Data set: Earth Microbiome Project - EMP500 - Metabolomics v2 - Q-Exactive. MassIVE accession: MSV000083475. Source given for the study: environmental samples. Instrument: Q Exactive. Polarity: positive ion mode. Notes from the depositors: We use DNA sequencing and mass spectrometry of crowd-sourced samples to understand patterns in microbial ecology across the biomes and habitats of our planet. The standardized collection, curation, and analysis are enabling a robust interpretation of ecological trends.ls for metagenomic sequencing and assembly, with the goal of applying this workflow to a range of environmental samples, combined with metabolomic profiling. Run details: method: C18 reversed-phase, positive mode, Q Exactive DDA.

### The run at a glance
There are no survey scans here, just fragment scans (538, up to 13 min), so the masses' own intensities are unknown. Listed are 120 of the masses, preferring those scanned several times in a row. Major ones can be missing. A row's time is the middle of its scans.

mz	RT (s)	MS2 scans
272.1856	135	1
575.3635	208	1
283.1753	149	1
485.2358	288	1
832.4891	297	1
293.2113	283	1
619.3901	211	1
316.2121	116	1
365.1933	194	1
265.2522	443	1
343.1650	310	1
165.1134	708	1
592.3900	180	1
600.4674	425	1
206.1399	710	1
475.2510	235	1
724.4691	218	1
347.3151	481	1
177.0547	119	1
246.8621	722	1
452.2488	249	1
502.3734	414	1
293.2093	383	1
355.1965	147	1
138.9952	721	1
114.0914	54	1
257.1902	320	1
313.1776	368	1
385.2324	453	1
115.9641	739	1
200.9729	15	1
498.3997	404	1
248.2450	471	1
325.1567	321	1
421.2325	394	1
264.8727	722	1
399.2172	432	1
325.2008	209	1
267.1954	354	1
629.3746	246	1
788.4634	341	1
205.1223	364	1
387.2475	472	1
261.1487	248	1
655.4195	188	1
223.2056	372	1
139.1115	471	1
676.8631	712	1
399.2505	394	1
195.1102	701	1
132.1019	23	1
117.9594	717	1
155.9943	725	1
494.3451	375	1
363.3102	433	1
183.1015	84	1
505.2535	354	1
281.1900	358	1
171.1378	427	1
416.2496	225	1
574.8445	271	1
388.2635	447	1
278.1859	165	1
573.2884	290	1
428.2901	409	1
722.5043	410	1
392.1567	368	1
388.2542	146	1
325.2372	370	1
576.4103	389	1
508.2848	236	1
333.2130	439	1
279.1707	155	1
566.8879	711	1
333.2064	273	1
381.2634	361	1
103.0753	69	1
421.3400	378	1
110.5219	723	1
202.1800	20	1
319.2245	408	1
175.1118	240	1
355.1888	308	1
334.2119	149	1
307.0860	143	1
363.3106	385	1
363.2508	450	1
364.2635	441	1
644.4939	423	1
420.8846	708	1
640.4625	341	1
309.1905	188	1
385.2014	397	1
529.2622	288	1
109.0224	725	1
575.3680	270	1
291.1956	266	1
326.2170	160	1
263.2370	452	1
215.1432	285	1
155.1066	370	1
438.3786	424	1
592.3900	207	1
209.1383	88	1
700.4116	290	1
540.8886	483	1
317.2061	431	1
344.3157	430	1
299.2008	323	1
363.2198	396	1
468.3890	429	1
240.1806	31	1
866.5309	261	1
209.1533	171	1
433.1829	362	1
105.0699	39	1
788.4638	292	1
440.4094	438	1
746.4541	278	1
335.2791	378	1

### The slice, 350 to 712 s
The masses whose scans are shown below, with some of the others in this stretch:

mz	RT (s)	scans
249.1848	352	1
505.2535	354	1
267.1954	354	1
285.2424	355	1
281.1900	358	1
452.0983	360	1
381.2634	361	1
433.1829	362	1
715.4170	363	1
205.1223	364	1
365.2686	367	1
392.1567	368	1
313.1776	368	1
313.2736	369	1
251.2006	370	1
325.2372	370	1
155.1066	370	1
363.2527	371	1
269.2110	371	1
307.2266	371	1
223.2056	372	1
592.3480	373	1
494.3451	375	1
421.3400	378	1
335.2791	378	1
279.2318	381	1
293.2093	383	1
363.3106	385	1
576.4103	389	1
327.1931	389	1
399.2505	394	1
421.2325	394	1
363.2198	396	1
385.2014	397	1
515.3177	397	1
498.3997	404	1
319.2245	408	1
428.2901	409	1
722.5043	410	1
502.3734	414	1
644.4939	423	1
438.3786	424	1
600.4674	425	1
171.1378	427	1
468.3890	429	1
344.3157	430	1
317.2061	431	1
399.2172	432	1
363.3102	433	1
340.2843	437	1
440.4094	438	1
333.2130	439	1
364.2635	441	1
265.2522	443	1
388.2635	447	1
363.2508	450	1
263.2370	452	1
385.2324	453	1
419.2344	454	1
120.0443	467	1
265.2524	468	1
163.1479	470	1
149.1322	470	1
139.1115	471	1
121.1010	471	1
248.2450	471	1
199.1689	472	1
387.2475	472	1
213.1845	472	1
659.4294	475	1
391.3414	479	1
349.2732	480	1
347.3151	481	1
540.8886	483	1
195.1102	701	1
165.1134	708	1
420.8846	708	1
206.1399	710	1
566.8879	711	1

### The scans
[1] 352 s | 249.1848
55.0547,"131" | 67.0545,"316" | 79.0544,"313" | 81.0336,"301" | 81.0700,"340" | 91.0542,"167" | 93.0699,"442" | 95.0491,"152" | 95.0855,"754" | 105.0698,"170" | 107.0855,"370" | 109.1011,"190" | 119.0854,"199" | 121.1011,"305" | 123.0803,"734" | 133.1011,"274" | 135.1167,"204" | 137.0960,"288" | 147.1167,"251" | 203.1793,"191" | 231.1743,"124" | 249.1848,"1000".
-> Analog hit: FA 18:3;O | [M+H-H2O]+ | delta -28.0313 | -C2H4. That gives C16H25O2+. The link is tentative.
Fragment ions:
  249.1848: C16H25O2+ precursor
  203.1793: C15H23+ loss of CH2O2
  147.1167: C11H15+
  137.0960: C9H13O+
  135.1167: C10H15+
  133.1011: C10H13+
  123.0803: C8H11O+
  121.1011: C9H13+
  119.0854: C9H11+
  109.1011: C8H13+
  107.0855: C8H11+
  105.0698: C8H9+
  95.0855: C7H11+
  95.0491: C6H7O+
  93.0699: C7H9+
  91.0542: C7H7+
  81.0700: C6H9+
  81.0336: C5H5O+
  79.0544: C6H7+
  67.0545: C5H7+
  55.0547: C4H7+

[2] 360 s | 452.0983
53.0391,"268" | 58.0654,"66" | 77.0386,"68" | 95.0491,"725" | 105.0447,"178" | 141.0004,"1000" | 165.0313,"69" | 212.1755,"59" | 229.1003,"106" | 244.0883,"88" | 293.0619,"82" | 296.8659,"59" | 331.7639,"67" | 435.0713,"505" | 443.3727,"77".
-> Neutral losses: NH3 to 435.0713. Small ions: 105.0447 C6H5N2+, 95.0491 C6H7O+, 77.0386 C6H5+, 58.0654 C3H8N+, 53.0391 C4H5+. Formula candidates: C19H23ClN5O2S2+, score 0.18.

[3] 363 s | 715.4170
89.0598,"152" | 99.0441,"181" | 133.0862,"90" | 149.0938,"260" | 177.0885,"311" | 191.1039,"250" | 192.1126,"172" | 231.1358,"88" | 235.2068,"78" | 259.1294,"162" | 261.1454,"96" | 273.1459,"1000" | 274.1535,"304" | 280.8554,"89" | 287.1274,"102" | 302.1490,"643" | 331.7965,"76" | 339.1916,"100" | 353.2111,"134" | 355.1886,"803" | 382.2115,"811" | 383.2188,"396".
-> Small ions: 133.0862 C6H13O3+, 99.0441 C5H7O2+, 89.0598 C4H9O2+.

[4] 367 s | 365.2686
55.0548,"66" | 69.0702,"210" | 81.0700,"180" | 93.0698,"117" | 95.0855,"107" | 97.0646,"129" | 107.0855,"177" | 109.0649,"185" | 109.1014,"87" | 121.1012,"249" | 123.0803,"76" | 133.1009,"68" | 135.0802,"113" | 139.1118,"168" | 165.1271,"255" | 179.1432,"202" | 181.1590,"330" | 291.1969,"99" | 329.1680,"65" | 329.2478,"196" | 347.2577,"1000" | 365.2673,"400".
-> Composition C22H37O4+; not identified further.
Fragment ions:
  365.2673: C22H37O4+ precursor
  347.2577: C22H35O3+ loss of H2O
  329.2478: C22H33O2+ loss of 2 H2O
  181.1590: C12H21O+
  179.1432: C12H19O+
  165.1271: C11H17O+
  139.1118: C9H15O+
  135.0802: C9H11O+
  133.1009: C10H13+
  123.0803: C8H11O+
  121.1012: C9H13+
  109.1014: C8H13+
  109.0649: C7H9O+
  107.0855: C8H11+
  97.0646: C6H9O+
  95.0855: C7H11+
  93.0698: C7H9+
  81.0700: C6H9+
  69.0702: C5H9+
  55.0548: C4H7+

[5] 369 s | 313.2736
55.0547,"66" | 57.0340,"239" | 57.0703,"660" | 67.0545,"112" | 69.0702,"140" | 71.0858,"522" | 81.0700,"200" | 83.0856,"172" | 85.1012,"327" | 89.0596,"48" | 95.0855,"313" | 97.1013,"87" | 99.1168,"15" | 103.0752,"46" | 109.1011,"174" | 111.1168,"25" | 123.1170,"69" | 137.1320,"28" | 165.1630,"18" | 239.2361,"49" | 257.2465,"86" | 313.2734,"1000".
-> Composition C19H37O3+; not identified further. Likely class: Glycerolipids.
Fragment ions:
  313.2734: C19H37O3+ precursor
  239.2361: C16H31O+ loss of C3H6O2
  137.1320: C10H17+
  123.1170: C9H15+
  109.1011: C8H13+
  103.0752: C5H11O2+
  97.1013: C7H13+
  95.0855: C7H11+
  85.1012: C6H13+
  83.0856: C6H11+
  81.0700: C6H9+
  71.0858: C5H11+
  69.0702: C5H9+
  67.0545: C5H7+
  57.0703: C4H9+
  57.0340: C3H5O+
  55.0547: C4H7+

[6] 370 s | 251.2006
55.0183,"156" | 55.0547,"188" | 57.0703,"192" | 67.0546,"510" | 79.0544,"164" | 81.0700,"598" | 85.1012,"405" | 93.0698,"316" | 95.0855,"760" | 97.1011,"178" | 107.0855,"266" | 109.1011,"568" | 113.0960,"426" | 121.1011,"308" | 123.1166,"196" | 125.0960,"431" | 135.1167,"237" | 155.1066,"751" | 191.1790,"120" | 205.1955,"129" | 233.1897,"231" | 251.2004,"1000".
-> Composition C16H27O2+; not identified further.
Fragment ions:
  251.2004: C16H27O2+ precursor
  233.1897: C16H25O+ loss of H2O
  205.1955: C15H25+ loss of CH2O2
  191.1790: C14H23+ loss of C2H4O2
  155.1066: C9H15O2+ loss of C7H12
  135.1167: C10H15+
  125.0960: C8H13O+
  123.1166: C9H15+
  121.1011: C9H13+
  113.0960: C7H13O+
  109.1011: C8H13+
  107.0855: C8H11+
  97.1011: C7H13+
  95.0855: C7H11+
  93.0698: C7H9+
  85.1012: C6H13+
  81.0700: C6H9+
  79.0544: C6H7+
  67.0546: C5H7+
  57.0703: C4H9+
  55.0547: C4H7+
  55.0183: C3H3O+

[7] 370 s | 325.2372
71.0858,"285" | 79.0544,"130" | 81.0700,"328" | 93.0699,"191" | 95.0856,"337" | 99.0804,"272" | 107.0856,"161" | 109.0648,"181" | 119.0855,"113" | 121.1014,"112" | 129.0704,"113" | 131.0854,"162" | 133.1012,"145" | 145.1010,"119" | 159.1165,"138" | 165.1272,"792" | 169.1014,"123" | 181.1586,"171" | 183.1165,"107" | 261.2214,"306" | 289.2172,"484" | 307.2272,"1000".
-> Composition C19H33O4+; not identified further.
Fragment ions:
  307.2272: C19H31O3+ loss of H2O
  289.2172: C19H29O2+ loss of 2 H2O
  261.2214: C18H29O+ loss of CH2O2 + H2O
  181.1586: C12H21O+
  169.1014: C13H13+
  165.1272: C11H17O+
  159.1165: C12H15+
  145.1010: C11H13+
  133.1012: C10H13+
  131.0854: C10H11+
  129.0704: C10H9+
  121.1014: C9H13+
  119.0855: C9H11+
  109.0648: C7H9O+
  107.0856: C8H11+
  99.0804: C6H11O+
  95.0856: C7H11+
  93.0699: C7H9+
  81.0700: C6H9+
  79.0544: C6H7+
  71.0858: C5H11+

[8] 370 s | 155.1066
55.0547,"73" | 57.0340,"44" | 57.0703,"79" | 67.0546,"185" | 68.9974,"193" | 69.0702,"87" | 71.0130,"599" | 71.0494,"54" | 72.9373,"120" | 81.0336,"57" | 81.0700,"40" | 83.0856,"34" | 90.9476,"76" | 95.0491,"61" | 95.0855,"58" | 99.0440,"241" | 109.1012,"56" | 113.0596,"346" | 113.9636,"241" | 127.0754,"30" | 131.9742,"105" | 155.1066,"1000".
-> C9H15O2+; most likely C9H14O2 as [M+H]+. No structure assigned.
Fragment ions:
  155.1066: C9H15O2+ precursor
  127.0754: C7H11O2+ loss of C2H4
  113.0596: C6H9O2+ loss of C3H6
  109.1012: C8H13+ loss of CH2O2
  99.0440: C5H7O2+ loss of C4H8
  95.0855: C7H11+ loss of C2H4O2
  95.0491: C6H7O+ loss of C3H8O
  83.0856: C6H11+ loss of C3H4O2
  81.0700: C6H9+ loss of C3H6O2
  81.0336: C5H5O+ loss of C4H10O
  71.0494: C4H7O+ loss of C5H8O
  71.0130: C3H3O2+ loss of C6H12
  69.0702: C5H9+ loss of C4H6O2
  68.9974: C3HO2+ loss of C6H14
  67.0546: C5H7+ loss of C4H8O2
  57.0703: C4H9+ loss of C5H6O2
  57.0340: C3H5O+ loss of C6H10O
  55.0547: C4H7+

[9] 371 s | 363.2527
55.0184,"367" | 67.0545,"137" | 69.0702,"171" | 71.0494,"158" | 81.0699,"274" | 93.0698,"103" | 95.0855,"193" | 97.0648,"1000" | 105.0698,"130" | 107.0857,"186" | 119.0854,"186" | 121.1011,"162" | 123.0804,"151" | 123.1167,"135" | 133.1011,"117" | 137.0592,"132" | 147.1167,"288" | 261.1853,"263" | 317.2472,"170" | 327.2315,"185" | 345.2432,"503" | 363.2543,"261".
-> Composition C22H35O4+; not identified further.
Fragment ions:
  363.2543: C22H35O4+ precursor
  345.2432: C22H33O3+ loss of H2O
  327.2315: C22H31O2+ loss of 2 H2O
  317.2472: C21H33O2+ loss of CH2O2
  261.1853: C17H25O2+
  147.1167: C11H15+
  137.0592: C8H9O2+
  133.1011: C10H13+
  123.1167: C9H15+
  123.0804: C8H11O+
  121.1011: C9H13+
  119.0854: C9H11+
  107.0857: C8H11+
  105.0698: C8H9+
  97.0648: C6H9O+
  95.0855: C7H11+
  93.0698: C7H9+
  81.0699: C6H9+
  71.0494: C4H7O+
  69.0702: C5H9+
  67.0545: C5H7+
  55.0184: C3H3O+

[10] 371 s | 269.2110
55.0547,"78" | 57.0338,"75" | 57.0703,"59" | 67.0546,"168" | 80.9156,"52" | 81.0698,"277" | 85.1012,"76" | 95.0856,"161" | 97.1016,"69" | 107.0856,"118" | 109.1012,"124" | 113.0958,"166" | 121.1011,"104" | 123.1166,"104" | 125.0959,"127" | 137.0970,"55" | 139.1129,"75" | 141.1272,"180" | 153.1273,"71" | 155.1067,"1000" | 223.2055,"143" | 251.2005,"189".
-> Composition C16H29O3+; not identified further.
Fragment ions:
  251.2005: C16H27O2+ loss of H2O
  223.2055: C15H27O+ loss of CH2O2
  155.1067: C9H15O2+
  153.1273: C10H17O+
  141.1272: C9H17O+
  137.0970: C9H13O+
  125.0959: C8H13O+
  123.1166: C9H15+
  121.1011: C9H13+
  113.0958: C7H13O+
  109.1012: C8H13+
  107.0856: C8H11+
  97.1016: C7H13+
  95.0856: C7H11+
  85.1012: C6H13+
  81.0698: C6H9+
  67.0546: C5H7+
  57.0703: C4H9+
  57.0338: C3H5O+
  55.0547: C4H7+

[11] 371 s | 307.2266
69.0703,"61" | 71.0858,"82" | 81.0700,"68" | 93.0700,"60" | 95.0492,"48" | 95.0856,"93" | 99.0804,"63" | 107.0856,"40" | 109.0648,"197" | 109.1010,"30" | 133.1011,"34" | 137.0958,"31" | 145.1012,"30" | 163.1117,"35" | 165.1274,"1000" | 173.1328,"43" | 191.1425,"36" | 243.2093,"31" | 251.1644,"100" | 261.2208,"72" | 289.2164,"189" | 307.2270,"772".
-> Composition C19H31O3+; not identified further.
Fragment ions:
  307.2270: C19H31O3+ precursor
  289.2164: C19H29O2+ loss of H2O
  261.2208: C18H29O+ loss of CH2O2
  251.1644: C15H23O3+ loss of C4H8
  173.1328: C13H17+
  165.1274: C11H17O+
  109.0648: C7H9O+
  99.0804: C6H11O+
  95.0856: C7H11+
  95.0492: C6H7O+
  93.0700: C7H9+
  81.0700: C6H9+
  71.0858: C5H11+
  69.0703: C5H9+

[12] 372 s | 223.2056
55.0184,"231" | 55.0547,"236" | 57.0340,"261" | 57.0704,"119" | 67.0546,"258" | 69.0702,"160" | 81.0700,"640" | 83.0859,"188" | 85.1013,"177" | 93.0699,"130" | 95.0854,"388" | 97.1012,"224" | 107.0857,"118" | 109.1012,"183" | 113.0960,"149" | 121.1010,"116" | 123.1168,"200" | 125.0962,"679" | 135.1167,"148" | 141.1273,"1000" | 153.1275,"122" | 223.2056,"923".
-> Composition C15H27O+; not identified further.
Fragment ions:
  223.2056: C15H27O+ precursor
  153.1275: C10H17O+ loss of C5H10
  141.1273: C9H17O+ loss of C6H10
  135.1167: C10H15+ loss of C5H12O
  125.0962: C8H13O+ loss of C7H14
  123.1168: C9H15+
  121.1010: C9H13+
  113.0960: C7H13O+
  109.1012: C8H13+
  107.0857: C8H11+
  97.1012: C7H13+
  95.0854: C7H11+
  93.0699: C7H9+
  85.1013: C6H13+
  83.0859: C6H11+
  81.0700: C6H9+
  69.0702: C5H9+
  67.0546: C5H7+
  57.0704: C4H9+
  57.0340: C3H5O+
  55.0547: C4H7+
  55.0184: C3H3O+

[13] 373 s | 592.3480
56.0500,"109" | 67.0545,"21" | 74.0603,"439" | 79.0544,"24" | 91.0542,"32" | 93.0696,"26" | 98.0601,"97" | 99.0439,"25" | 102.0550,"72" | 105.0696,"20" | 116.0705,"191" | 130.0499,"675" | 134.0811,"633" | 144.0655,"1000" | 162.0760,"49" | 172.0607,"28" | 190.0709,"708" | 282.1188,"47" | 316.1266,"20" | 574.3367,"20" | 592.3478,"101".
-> Level 4: C32H50NO9+.
Fragment ions:
  592.3478: C32H50NO9+ precursor
  282.1188: C10H20NO8+
  190.0709: C7H12NO5+
  162.0760: C6H12NO4+
  144.0655: C6H10NO3+
  134.0811: C5H12NO3+
  130.0499: C5H8NO3+
  116.0705: C5H10NO2+
  102.0550: C4H8NO2+
  98.0601: C5H8NO+
  74.0603: C3H8NO+
  56.0500: C3H6N+

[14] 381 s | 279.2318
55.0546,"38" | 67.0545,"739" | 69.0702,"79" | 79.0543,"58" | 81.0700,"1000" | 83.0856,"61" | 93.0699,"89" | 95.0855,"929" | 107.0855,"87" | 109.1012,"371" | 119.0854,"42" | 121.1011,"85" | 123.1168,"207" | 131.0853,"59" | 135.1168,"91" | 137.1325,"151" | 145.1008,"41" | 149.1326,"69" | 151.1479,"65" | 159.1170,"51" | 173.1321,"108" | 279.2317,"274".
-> Composition C18H31O2+; not identified further. Likely class: Fatty Acyls.
Fragment ions:
  279.2317: C18H31O2+ precursor
  151.1479: C11H19+
  149.1326: C11H17+
  145.1008: C11H13+
  137.1325: C10H17+
  135.1168: C10H15+
  131.0853: C10H11+
  123.1168: C9H15+
  121.1011: C9H13+
  119.0854: C9H11+
  109.1012: C8H13+
  107.0855: C8H11+
  95.0855: C7H11+
  93.0699: C7H9+
  83.0856: C6H11+
  81.0700: C6H9+
  79.0543: C6H7+
  69.0702: C5H9+
  67.0545: C5H7+

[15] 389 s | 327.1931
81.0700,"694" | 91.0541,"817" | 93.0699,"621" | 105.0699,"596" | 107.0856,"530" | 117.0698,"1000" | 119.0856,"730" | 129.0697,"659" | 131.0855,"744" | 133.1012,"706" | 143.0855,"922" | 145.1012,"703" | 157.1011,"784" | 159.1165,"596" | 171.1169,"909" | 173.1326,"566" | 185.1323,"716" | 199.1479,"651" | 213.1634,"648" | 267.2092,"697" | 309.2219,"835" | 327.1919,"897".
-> Composition C19H28NaO3+; not identified further. This ion alone may not settle the call.
Fragment ions:
  327.1919: C19H28NaO3+ precursor
  213.1634: C16H21+
  199.1479: C15H19+
  185.1323: C14H17+
  173.1326: C13H17+
  171.1169: C13H15+
  159.1165: C12H15+
  157.1011: C12H13+
  145.1012: C11H13+
  143.0855: C11H11+
  133.1012: C10H13+
  131.0855: C10H11+
  129.0697: C10H9+
  119.0856: C9H11+
  117.0698: C9H9+
  107.0856: C8H11+
  105.0699: C8H9+
  93.0699: C7H9+
  91.0541: C7H7+
  81.0700: C6H9+

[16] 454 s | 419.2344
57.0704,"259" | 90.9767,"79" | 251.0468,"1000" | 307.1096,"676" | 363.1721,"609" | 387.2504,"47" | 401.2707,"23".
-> Composition C24H36O4P+; not identified further. Likely class: Organic phosphoric acids and derivatives. Possibly formed in the source.
Fragment ions:
  363.1721: C20H28O4P+ loss of C4H8
  307.1096: C16H20O4P+
  251.0468: C12H12O4P+
  57.0704: C4H9+

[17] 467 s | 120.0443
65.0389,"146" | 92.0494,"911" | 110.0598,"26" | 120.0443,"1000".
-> C7H6NO+; most likely C7H5NO as [M+H]+. No structure assigned.
Fragment ions:
  120.0443: C7H6NO+ precursor
  92.0494: C6H6N+ loss of CO
  65.0389: C5H5+ loss of C2HNO
Ranked candidates for C7H5NO [M+H]+:
  2-Hydroxybenzonitrile, N#Cc1ccccc1O (0.47)
  4-Hydroxybenzonitrile, N#Cc1ccc(O)cc1 (0.16)
  Anthranil, c1ccc2nocc2c1 (0.04)
  something else (0.33)

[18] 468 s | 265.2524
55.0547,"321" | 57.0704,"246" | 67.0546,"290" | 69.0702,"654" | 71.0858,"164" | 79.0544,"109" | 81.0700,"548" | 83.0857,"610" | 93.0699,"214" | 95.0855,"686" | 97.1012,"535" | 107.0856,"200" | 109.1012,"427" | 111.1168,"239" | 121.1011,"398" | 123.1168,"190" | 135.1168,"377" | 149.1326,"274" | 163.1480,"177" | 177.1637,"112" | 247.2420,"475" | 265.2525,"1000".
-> Composition C18H33O+; not identified further. Likely class: Fatty Acyls.
Fragment ions:
  265.2525: C18H33O+ precursor
  247.2420: C18H31+ loss of H2O
  177.1637: C13H21+ loss of C5H12O
  163.1480: C12H19+
  149.1326: C11H17+
  135.1168: C10H15+
  123.1168: C9H15+
  121.1011: C9H13+
  111.1168: C8H15+
  109.1012: C8H13+
  107.0856: C8H11+
  97.1012: C7H13+
  95.0855: C7H11+
  93.0699: C7H9+
  83.0857: C6H11+
  81.0700: C6H9+
  79.0544: C6H7+
  71.0858: C5H11+
  69.0702: C5H9+
  67.0546: C5H7+
  57.0704: C4H9+
  55.0547: C4H7+

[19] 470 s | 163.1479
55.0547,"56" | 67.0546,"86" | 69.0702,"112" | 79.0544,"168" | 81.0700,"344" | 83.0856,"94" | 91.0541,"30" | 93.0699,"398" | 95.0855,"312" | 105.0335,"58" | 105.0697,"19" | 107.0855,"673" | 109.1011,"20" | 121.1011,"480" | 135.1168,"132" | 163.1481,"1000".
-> Composition C12H19+; not identified further. Possibly formed in the source.
Fragment ions:
  163.1481: C12H19+ precursor
  135.1168: C10H15+ loss of C2H4
  121.1011: C9H13+ loss of C3H6
  107.0855: C8H11+ loss of C4H8
  95.0855: C7H11+ loss of C5H8
  93.0699: C7H9+ loss of C5H10
  91.0541: C7H7+ loss of C5H12
  83.0856: C6H11+ loss of C6H8
  81.0700: C6H9+ loss of C6H10
  79.0544: C6H7+ loss of C6H12
  69.0702: C5H9+ loss of C7H10
  67.0546: C5H7+ loss of C7H12
  55.0547: C4H7+

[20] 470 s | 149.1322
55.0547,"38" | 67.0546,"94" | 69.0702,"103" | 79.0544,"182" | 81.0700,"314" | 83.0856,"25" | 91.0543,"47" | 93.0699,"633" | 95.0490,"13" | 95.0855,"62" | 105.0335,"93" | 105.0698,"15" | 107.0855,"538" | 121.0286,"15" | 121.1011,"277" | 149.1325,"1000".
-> Composition C11H17+; not identified further.
Fragment ions:
  149.1325: C11H17+ precursor
  121.1011: C9H13+ loss of C2H4
  107.0855: C8H11+ loss of C3H6
  95.0855: C7H11+ loss of C4H6
  93.0699: C7H9+ loss of C4H8
  91.0543: C7H7+ loss of C4H10
  81.0700: C6H9+ loss of C5H8
  79.0544: C6H7+ loss of C5H10
  69.0702: C5H9+ loss of C6H8
  67.0546: C5H7+ loss of C6H10
  55.0547: C4H7+ loss of C7H10

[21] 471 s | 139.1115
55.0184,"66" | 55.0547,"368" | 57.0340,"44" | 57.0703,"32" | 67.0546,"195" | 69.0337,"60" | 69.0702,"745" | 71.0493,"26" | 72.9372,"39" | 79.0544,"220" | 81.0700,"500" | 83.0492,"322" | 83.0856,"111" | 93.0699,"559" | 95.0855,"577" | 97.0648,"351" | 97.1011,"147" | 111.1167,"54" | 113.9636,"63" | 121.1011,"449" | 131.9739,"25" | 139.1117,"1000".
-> Composition C9H15O+; not identified further.
Fragment ions:
  139.1117: C9H15O+ precursor
  121.1011: C9H13+ loss of H2O
  111.1167: C8H15+ loss of CO
  97.1011: C7H13+ loss of C2H2O
  97.0648: C6H9O+ loss of C3H6
  95.0855: C7H11+ loss of C2H4O
  93.0699: C7H9+ loss of C2H6O
  83.0856: C6H11+ loss of C3H4O
  83.0492: C5H7O+ loss of C4H8
  81.0700: C6H9+ loss of C3H6O
  79.0544: C6H7+ loss of C3H8O
  69.0702: C5H9+ loss of C4H6O
  69.0337: C4H5O+ loss of C5H10
  67.0546: C5H7+ loss of C4H8O
  57.0703: C4H9+ loss of C5H6O
  57.0340: C3H5O+ loss of C6H10
  55.0547: C4H7+ loss of C5H8O
  55.0184: C3H3O+ loss of C6H12

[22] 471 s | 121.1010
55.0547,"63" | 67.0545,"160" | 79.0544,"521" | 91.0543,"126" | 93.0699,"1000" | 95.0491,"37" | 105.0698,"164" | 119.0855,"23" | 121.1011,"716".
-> Composition C9H13+; not identified further.
Fragment ions:
  121.1011: C9H13+ precursor
  105.0698: C8H9+ loss of CH4
  93.0699: C7H9+ loss of C2H4
  91.0543: C7H7+ loss of C2H6
  79.0544: C6H7+ loss of C3H6
  67.0545: C5H7+ loss of C4H6
  55.0547: C4H7+ loss of C5H6

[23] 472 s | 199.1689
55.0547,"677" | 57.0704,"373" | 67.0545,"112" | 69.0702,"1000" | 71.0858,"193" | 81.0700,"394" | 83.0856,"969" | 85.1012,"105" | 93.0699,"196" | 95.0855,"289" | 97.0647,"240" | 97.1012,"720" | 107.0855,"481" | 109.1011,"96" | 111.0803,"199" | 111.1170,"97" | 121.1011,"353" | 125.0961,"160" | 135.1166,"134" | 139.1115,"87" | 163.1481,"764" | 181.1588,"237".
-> Composition C12H23O2+; not identified further.
Fragment ions:
  181.1588: C12H21O+ loss of H2O
  163.1481: C12H19+ loss of 2 H2O
  139.1115: C9H15O+ loss of C3H8O
  135.1166: C10H15+
  125.0961: C8H13O+ loss of C4H10O
  121.1011: C9H13+
  111.1170: C8H15+ loss of C4H8O2
  111.0803: C7H11O+ loss of C5H12O
  109.1011: C8H13+ loss of C4H10O2
  107.0855: C8H11+
  97.1012: C7H13+
  97.0647: C6H9O+
  95.0855: C7H11+
  93.0699: C7H9+
  85.1012: C6H13+
  83.0856: C6H11+
  81.0700: C6H9+
  71.0858: C5H11+
  69.0702: C5H9+
  67.0545: C5H7+
  57.0704: C4H9+
  55.0547: C4H7+

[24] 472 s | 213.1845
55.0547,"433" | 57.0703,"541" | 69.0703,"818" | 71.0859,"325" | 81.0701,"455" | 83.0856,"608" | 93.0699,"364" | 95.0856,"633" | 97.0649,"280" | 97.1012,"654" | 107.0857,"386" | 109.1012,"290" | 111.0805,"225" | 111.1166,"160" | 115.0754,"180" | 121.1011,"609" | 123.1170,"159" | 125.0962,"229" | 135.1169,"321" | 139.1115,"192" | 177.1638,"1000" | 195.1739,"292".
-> Composition C13H25O2+; not identified further.
Fragment ions:
  195.1739: C13H23O+ loss of H2O
  177.1638: C13H21+ loss of 2 H2O
  139.1115: C9H15O+ loss of C4H10O
  135.1169: C10H15+
  125.0962: C8H13O+ loss of C5H12O
  123.1170: C9H15+ loss of C4H10O2
  115.0754: C6H11O2+ loss of C7H14
  111.1166: C8H15+
  111.0805: C7H11O+
  109.1012: C8H13+
  107.0857: C8H11+
  97.1012: C7H13+
  97.0649: C6H9O+
  95.0856: C7H11+
  93.0699: C7H9+
  83.0856: C6H11+
  81.0701: C6H9+
  71.0859: C5H11+
  69.0703: C5H9+
  57.0703: C4H9+
  55.0547: C4H7+
Ranked candidates:
  13-Hydroxytridecanoic acid, O=C(O)CCCCCCCCCCCCO as [M+H-H2O]+ (0.04)
  delta-Tridecalactone, CCCCCCCCC1CCCC(=O)O1 as [M+H]+ (0.04)
  8-hydroxytridecanoic acid, CCCCCC(O)CCCCCCC(=O)O as [M+H-H2O]+ (0.03)
  something else (0.89)

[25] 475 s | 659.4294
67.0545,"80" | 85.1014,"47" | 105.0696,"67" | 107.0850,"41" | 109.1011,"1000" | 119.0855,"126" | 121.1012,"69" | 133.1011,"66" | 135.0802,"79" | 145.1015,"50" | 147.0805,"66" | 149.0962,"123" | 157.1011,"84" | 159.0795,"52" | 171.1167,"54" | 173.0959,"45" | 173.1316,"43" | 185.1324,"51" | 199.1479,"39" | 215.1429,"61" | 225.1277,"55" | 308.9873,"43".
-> [M+H]+ of C42H58O6. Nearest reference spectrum Fucoxanthin, CC(=O)OC1CC(C)(C)C(=C=CC(C)=CC=CC(C)=CC=CC=C(C)C=CC=C(C)C(=O)CC23OC2(C)CC(O)CC3(C)C)C(C)(O)C1; the fit is partial, so an isomer is as likely. (Lipids and lipid-like molecules / Prenol lipids).
Fragment ions:
  225.1277: C16H17O+
  215.1429: C15H19O+
  199.1479: C15H19+
  185.1324: C14H17+
  173.1316: C13H17+
  173.0959: C12H13O+
  171.1167: C13H15+
  159.0795: C11H11O+
  157.1011: C12H13+
  149.0962: C10H13O+
  147.0805: C10H11O+
  145.1015: C11H13+
  135.0802: C9H11O+
  133.1011: C10H13+
  121.1012: C9H13+
  119.0855: C9H11+
  109.1011: C8H13+
  107.0850: C8H11+
  105.0696: C8H9+
  67.0545: C5H7+

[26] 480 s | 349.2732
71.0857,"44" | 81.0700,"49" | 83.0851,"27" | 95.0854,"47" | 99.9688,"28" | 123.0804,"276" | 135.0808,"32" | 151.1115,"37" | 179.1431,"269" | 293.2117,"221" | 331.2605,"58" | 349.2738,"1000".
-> Composition C22H37O3+; not identified further.
Fragment ions:
  349.2738: C22H37O3+ precursor
  293.2117: C18H29O3+ loss of C4H8
  179.1431: C12H19O+
  151.1115: C10H15O+
  135.0808: C9H11O+
  123.0804: C8H11O+
  95.0854: C7H11+
  83.0851: C6H11+
  81.0700: C6H9+
  71.0857: C5H11+

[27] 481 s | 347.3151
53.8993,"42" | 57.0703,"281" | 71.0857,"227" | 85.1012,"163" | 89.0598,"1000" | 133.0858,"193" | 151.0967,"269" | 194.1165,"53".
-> C20H43O4+; most likely C20H42O4 as [M+H]+. No structure assigned. Likely class: Organooxygen compounds.
Fragment ions:
  151.0967: C6H15O4+
  85.1012: C6H13+
  71.0857: C5H11+
  57.0703: C4H9+
Ranked candidates for C20H42O4 [M+H]+:
  2-[2-(2-tetradecoxyethoxy)ethoxy]ethanol, CCCCCCCCCCCCCCOCCOCCOCCO (0.52)
  something else (0.48)

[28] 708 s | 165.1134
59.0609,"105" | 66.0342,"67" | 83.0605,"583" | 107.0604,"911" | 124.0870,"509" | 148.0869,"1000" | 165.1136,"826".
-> Composition C8H13N4+; not identified further.
Fragment ions:
  165.1136: C8H13N4+ precursor
  148.0869: C8H10N3+ loss of NH3
  124.0870: C6H10N3+ loss of C2H3N
  107.0604: C6H7N2+ loss of C2H6N2
  83.0605: C4H7N2+ loss of C4H6N2
  66.0342: C4H4N+ loss of C4H9N3
  59.0609: C2H7N2+

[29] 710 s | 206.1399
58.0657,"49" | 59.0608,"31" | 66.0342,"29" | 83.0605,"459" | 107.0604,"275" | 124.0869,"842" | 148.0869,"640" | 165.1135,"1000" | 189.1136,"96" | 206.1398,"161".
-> Composition C10H16N5+; not identified further.
Fragment ions:
  206.1398: C10H16N5+ precursor
  189.1136: C10H13N4+ loss of NH3
  165.1135: C8H13N4+ loss of C2H3N
  148.0869: C8H10N3+ loss of C2H6N2
  124.0869: C6H10N3+ loss of C4H6N2
  107.0604: C6H7N2+ loss of C4H9N3
  83.0605: C4H7N2+
  58.0657: C3H8N+

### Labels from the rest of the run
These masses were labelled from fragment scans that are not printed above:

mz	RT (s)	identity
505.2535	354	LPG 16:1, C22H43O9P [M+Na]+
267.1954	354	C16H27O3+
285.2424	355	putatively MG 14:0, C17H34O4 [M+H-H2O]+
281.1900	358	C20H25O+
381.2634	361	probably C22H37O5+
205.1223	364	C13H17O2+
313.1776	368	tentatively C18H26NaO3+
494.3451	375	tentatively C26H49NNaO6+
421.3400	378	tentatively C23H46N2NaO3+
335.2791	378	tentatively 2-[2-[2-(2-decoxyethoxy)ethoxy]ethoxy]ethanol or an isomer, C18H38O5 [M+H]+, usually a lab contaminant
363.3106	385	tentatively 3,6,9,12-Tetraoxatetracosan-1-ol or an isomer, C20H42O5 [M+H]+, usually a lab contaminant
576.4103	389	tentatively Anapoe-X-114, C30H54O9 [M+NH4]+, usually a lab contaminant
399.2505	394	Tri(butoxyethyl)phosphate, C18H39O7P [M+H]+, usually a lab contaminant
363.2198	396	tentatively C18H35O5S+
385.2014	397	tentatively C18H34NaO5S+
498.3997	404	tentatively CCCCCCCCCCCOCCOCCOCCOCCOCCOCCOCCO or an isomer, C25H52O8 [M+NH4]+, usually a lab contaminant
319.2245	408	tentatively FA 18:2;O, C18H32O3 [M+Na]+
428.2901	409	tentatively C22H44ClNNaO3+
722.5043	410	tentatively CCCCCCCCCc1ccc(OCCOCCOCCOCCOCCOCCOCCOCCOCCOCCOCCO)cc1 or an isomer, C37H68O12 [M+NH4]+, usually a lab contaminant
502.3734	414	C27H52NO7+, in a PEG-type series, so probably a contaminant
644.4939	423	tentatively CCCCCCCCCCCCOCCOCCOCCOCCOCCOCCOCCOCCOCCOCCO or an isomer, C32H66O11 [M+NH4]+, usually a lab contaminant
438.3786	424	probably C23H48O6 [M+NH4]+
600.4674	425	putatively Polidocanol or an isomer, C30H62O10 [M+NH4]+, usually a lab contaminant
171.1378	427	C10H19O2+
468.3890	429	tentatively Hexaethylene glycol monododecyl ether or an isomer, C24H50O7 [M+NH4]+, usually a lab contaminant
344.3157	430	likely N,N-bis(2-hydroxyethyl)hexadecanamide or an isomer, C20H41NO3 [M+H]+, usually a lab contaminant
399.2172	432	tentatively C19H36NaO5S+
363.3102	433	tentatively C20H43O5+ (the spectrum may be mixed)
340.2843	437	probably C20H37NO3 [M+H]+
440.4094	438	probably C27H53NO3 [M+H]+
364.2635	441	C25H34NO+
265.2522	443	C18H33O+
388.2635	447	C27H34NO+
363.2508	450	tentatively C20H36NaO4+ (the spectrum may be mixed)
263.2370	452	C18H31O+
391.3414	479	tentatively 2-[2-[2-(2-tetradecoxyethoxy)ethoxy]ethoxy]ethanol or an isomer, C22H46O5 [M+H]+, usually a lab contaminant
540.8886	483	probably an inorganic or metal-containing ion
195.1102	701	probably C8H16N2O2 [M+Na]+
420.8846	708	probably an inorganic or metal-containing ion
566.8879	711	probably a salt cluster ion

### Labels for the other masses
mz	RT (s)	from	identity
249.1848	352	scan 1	C16H25O2+
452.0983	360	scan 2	unlabelled
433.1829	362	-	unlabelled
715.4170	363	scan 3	unlabelled
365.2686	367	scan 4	C22H37O4+
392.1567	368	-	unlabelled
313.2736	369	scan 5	C19H37O3+
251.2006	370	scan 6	C16H27O2+
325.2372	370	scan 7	C19H33O4+
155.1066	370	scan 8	probably C9H14O2 [M+H]+
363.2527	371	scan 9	C22H35O4+
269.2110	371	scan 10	C16H29O3+
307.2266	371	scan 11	C19H31O3+
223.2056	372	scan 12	C15H27O+
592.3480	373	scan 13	C32H50NO9+
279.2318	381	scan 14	C18H31O2+
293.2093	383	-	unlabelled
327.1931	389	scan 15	probably C19H28NaO3+
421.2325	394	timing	probably [M+Na]+ of the molecule that gives 399.2505 (Tri(butoxyethyl)phosphate), usually a lab contaminant
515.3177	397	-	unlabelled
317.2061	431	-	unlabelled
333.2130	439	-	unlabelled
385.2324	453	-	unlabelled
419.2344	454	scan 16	C24H36O4P+
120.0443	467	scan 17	probably C7H5NO [M+H]+
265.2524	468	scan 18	C18H33O+
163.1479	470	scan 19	C12H19+
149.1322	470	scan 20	C11H17+
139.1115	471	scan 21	C9H15O+
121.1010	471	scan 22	C9H13+
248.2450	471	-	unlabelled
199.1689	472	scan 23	C12H23O2+
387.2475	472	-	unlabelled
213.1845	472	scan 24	C13H25O2+
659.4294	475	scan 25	tentatively Fucoxanthin or an isomer, C42H58O6 [M+H]+
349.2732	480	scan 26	C22H37O3+
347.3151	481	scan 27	probably C20H42O4 [M+H]+
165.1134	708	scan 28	C8H13N4+
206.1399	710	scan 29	C10H16N5+

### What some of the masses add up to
- At 394 s, 2 masses probably come from one molecule, Tri(butoxyethyl)phosphate (C18H39O7P), usually a lab contaminant: 399.2505 [M+H]+ and 421.2325 [M+Na]+.